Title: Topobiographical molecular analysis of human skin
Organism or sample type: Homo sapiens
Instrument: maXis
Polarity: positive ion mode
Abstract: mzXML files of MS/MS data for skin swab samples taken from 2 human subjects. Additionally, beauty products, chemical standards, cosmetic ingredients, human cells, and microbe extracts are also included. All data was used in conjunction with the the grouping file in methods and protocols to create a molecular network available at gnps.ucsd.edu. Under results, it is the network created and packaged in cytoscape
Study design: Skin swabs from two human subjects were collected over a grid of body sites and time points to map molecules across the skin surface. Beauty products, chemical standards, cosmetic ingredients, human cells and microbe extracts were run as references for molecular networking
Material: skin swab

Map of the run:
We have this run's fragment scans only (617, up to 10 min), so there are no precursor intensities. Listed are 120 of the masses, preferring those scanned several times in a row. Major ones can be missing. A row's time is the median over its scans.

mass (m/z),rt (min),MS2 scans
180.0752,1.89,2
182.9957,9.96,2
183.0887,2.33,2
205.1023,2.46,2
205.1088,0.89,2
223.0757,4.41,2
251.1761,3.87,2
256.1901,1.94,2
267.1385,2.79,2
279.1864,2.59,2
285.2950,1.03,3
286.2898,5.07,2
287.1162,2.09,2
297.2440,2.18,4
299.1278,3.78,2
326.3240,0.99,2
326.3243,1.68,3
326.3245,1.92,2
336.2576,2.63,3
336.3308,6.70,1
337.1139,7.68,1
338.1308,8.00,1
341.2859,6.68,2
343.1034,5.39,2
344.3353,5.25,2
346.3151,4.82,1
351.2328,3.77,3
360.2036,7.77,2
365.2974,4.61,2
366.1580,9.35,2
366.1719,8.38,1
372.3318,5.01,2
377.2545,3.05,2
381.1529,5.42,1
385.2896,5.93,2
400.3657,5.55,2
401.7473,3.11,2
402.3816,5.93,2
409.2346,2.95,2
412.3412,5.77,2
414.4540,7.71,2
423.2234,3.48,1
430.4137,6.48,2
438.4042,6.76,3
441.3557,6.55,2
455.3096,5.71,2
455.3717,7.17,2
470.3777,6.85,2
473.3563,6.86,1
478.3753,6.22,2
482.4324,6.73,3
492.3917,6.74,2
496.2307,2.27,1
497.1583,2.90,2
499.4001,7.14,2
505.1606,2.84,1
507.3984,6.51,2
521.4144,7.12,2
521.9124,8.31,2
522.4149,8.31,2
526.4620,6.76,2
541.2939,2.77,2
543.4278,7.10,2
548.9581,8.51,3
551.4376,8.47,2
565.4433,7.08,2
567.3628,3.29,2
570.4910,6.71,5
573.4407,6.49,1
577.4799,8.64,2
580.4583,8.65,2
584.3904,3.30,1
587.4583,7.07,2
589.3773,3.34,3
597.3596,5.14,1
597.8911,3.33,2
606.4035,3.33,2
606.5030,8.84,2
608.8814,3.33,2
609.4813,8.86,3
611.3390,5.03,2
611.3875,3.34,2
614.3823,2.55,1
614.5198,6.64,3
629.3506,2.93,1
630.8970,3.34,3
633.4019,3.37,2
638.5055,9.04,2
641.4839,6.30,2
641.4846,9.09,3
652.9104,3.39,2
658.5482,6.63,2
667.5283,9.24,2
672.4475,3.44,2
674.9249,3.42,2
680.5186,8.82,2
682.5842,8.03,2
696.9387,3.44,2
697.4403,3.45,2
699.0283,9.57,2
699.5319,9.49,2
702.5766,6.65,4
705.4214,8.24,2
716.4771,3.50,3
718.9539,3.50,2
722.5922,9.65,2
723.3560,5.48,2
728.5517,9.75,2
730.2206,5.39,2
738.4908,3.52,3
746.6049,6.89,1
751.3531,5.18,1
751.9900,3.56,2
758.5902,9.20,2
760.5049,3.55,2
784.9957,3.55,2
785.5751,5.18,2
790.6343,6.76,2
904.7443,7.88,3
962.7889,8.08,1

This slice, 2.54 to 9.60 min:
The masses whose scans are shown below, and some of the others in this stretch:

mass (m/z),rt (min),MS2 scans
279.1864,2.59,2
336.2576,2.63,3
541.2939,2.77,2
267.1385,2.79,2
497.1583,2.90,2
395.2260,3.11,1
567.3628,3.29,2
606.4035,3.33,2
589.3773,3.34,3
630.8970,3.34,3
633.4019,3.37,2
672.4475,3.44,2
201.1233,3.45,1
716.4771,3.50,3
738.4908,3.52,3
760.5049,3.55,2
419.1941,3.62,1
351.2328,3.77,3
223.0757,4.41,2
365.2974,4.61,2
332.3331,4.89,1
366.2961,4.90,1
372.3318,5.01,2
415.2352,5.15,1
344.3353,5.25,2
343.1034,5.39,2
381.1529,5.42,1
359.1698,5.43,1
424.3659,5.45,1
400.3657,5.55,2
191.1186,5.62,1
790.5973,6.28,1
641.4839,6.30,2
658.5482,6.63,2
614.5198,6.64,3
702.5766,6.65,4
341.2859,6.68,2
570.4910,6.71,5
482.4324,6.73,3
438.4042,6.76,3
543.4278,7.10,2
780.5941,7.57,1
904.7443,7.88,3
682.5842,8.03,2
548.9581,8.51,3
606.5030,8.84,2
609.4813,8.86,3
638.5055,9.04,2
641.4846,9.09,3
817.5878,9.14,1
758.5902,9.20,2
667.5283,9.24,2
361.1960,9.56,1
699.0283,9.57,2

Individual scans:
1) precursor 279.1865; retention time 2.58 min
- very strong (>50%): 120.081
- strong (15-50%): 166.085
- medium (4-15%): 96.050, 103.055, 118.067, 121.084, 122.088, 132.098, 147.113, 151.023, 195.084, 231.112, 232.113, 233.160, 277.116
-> Best ion formula, uncertain: C19H23N2+.
Fragment ions: 120.081 C8H10N+; 103.055 C8H7+

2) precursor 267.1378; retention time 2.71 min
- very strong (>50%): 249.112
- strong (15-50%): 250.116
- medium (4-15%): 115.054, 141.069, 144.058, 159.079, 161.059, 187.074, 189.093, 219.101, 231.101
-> Reads as metal adduct ion.

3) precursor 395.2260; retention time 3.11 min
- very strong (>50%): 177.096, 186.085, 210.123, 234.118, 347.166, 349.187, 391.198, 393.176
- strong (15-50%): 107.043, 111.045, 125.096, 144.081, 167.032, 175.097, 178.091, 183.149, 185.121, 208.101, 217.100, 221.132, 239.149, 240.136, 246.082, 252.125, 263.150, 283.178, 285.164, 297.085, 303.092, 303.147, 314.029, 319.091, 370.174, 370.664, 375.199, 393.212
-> Best ion formula, uncertain: C18H35O9+. Another ion of the same compound would help confirm this.

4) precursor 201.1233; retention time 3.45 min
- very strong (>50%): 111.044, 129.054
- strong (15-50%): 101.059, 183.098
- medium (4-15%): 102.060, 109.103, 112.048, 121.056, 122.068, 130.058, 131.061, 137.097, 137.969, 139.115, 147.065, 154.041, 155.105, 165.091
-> Best ion formula, uncertain: C9H17N2O3+.
Fragment ions: 129.054 C6H9O3+; 111.044 C6H7O2+; 101.059 C5H9O2+

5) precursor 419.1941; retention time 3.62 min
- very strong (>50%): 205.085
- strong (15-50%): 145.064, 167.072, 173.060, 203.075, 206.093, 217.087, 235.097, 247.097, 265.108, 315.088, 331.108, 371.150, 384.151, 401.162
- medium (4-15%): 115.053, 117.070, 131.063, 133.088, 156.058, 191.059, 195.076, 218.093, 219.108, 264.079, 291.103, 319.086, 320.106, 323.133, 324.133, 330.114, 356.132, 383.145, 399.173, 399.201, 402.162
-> Reads as metal adduct ion.

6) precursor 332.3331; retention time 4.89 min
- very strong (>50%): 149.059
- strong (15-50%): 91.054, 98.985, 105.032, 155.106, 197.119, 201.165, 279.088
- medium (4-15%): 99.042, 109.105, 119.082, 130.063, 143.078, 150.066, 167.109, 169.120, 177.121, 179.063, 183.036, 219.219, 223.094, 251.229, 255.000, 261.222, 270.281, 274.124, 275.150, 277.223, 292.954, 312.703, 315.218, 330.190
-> Best ion formula, uncertain: C23H42N+. This scan alone may not settle the call.

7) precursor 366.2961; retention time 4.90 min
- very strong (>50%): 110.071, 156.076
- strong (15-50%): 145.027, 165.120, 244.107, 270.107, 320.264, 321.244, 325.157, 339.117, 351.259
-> Best ion formula, uncertain: C20H41NNaO3+. Another ion of the same compound would help confirm this.

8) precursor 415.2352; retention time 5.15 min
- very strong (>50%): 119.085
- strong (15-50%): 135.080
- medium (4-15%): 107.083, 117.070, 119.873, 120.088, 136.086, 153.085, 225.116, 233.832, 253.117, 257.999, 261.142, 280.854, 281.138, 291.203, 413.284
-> Best ion formula, uncertain: C27H31N2O2+. This scan alone may not settle the call.
Fragment ions: 135.080 C9H11O+; 119.085 C9H11+; 117.070 C9H9+; 107.083 C8H11+

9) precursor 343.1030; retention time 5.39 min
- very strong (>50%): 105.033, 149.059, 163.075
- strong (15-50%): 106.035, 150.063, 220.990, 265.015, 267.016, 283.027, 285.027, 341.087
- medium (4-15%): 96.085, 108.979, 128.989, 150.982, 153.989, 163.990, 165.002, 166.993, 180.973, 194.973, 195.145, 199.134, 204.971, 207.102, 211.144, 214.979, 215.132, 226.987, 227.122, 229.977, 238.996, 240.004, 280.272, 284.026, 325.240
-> Likely calcium adduct ion: CaC18H23O2S+.

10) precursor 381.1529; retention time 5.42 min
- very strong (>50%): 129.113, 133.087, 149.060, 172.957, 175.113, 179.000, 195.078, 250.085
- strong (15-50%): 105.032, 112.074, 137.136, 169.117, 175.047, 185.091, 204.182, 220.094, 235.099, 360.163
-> Best ion formula, uncertain: C17H26NaO8+. Another ion of the same compound would help confirm this.

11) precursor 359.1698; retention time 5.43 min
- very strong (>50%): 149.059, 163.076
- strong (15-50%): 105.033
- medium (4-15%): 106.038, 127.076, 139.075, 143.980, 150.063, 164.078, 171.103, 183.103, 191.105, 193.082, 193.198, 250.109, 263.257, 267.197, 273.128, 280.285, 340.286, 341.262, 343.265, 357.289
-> Best ion formula, uncertain: C17H27O8+. Another ion of the same compound would help confirm this.
Fragment ions: 191.105 C12H15O2+; 163.076 C10H11O2+; 149.059 C9H9O2+; 139.075 C8H11O2+; 127.076 C7H11O2+; 105.033 C7H5O+

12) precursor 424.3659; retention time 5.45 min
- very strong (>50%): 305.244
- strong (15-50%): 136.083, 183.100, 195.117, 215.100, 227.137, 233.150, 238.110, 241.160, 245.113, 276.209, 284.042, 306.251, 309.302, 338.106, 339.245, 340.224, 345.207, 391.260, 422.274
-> Best ion formula, uncertain: C22H50NO6+. This scan alone may not settle the call.

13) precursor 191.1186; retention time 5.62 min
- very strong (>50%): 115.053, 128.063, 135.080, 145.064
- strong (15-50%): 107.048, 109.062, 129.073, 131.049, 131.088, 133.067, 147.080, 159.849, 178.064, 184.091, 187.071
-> Best ion formula, uncertain: C11H15N2O+. This scan alone may not settle the call.
Fragment ions: 147.080 C10H11O+; 145.064 C10H9O+; 135.080 C9H11O+; 131.049 C9H7O+; 115.053 C9H7+; 107.048 C7H7O+

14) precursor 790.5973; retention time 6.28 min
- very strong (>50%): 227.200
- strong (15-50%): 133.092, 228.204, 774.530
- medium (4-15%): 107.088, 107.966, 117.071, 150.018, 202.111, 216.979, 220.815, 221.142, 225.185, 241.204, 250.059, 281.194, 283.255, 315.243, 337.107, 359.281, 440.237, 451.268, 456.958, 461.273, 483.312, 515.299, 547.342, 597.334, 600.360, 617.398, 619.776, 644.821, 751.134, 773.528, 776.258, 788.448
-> Best ion formula, uncertain: C50H80NO6+.
Fragment ions: 547.342 C35H47O5+; 483.312 C30H43O5+; 440.237 C26H34NO5+; 337.107 C20H17O5+; 281.194 C13H29O6+; 227.200 C14H27O2+; 225.185 C14H25O2+; 150.018 C7H4NO3+; 117.071 C9H9+

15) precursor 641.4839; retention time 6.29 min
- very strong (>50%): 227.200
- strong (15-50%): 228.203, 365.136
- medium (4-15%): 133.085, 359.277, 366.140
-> Best ion formula, uncertain: C33H69O11+.
Possible structures for C33H68O11 [M+H]+ (probability): CCCCCCCCCCOCCOCCOCCOCCOCCOCCOCCOCCOCCOCCOC(C)C 0.21; C13-Alcohol-10-ethoxylate, CCCCCCCCCCCCCOCCOCCOCCOCCOCCOCCOCCOCCOCCOCCO 0.09; other 0.70
Fragment ions: 227.200 C14H27O2+; 133.085 C6H13O3+

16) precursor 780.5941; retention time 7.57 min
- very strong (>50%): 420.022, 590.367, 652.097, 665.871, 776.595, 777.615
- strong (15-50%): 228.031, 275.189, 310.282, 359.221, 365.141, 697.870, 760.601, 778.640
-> Best ion formula, uncertain: C43H84NNaO7P+. Another ion of the same compound would help confirm this.

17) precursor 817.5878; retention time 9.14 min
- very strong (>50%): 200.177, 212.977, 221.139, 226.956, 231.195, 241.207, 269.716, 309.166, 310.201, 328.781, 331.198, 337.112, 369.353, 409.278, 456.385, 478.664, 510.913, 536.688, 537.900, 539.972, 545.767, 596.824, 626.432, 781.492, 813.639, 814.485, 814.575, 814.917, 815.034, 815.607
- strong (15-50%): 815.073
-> Best ion formula, uncertain: C44H82NO12+. What was isolated is the M+1 isotope of that ion.

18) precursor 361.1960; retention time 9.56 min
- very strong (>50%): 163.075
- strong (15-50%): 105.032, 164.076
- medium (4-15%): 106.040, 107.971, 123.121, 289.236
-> Best ion formula, uncertain: C16H29N2O7+. Another ion of the same compound would help confirm this.
Fragment ions: 163.075 C10H11O2+; 105.032 C7H5O+

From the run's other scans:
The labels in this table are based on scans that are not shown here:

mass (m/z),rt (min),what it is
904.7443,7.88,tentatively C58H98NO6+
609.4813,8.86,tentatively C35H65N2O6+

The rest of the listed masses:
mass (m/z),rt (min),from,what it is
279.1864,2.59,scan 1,tentatively C19H23N2+
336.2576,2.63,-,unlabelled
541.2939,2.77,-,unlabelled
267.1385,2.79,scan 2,probably a metal adduct ion
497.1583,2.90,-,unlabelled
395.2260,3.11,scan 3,tentatively C18H35O9+
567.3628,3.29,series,"probably a PEG-type polymer or detergent, one of a series with steps of C2H4O"
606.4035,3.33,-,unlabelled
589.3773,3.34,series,"probably a PEG-type polymer or detergent, one of a series with steps of C2H4O"
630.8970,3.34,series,"probably a PEG-type polymer or detergent, one of a series with steps of C2H4O"
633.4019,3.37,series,"probably a PEG-type polymer or detergent, one of a series with steps of C2H4O"
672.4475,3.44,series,"probably a PEG-type polymer or detergent, one of a series with steps of C2H4O"
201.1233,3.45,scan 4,tentatively C9H17N2O3+
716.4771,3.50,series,"probably a PEG-type polymer or detergent, one of a series with steps of C2H4O"
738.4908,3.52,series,"probably a PEG-type polymer or detergent, one of a series with steps of C2H4O"
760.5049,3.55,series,"probably a PEG-type polymer or detergent, one of a series with steps of C2H4O"
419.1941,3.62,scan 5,probably a metal adduct ion
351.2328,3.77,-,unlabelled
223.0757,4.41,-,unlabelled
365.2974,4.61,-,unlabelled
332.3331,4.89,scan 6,tentatively C23H42N+
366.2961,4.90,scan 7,tentatively C20H41NNaO3+
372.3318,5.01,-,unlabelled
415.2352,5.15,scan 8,tentatively C27H31N2O2+
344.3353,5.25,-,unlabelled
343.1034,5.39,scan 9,probably a calcium adduct ion
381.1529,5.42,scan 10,tentatively C17H26NaO8+
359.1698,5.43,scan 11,tentatively C17H27O8+
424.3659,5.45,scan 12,tentatively C22H50NO6+
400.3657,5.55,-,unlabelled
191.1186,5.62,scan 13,tentatively C11H15N2O+
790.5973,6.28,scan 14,tentatively C50H80NO6+
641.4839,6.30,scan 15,tentatively C33H69O11+
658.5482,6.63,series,"probably a PEG-type polymer or detergent, one of a series with steps of C2H4O"
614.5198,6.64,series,"probably a PEG-type polymer or detergent, one of a series with steps of C2H4O"
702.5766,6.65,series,"probably a PEG-type polymer or detergent, one of a series with steps of C2H4O"
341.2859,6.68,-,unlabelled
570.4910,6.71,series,"probably a PEG-type polymer or detergent, one of a series with steps of C2H4O"
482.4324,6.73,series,"probably a PEG-type polymer or detergent, one of a series with steps of C2H4O"
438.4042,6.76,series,"probably a PEG-type polymer or detergent, one of a series with steps of C2H4O"
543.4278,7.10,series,"probably a PEG-type polymer or detergent, one of a series with steps of C2H4O"
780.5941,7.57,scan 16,tentatively C43H84NNaO7P+
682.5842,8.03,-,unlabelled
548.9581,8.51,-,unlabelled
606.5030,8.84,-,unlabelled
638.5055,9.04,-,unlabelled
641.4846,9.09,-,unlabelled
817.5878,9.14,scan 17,perhaps an isotope peak of C44H82NO12+
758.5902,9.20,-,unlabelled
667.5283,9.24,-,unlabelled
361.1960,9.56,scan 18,tentatively C16H29N2O7+
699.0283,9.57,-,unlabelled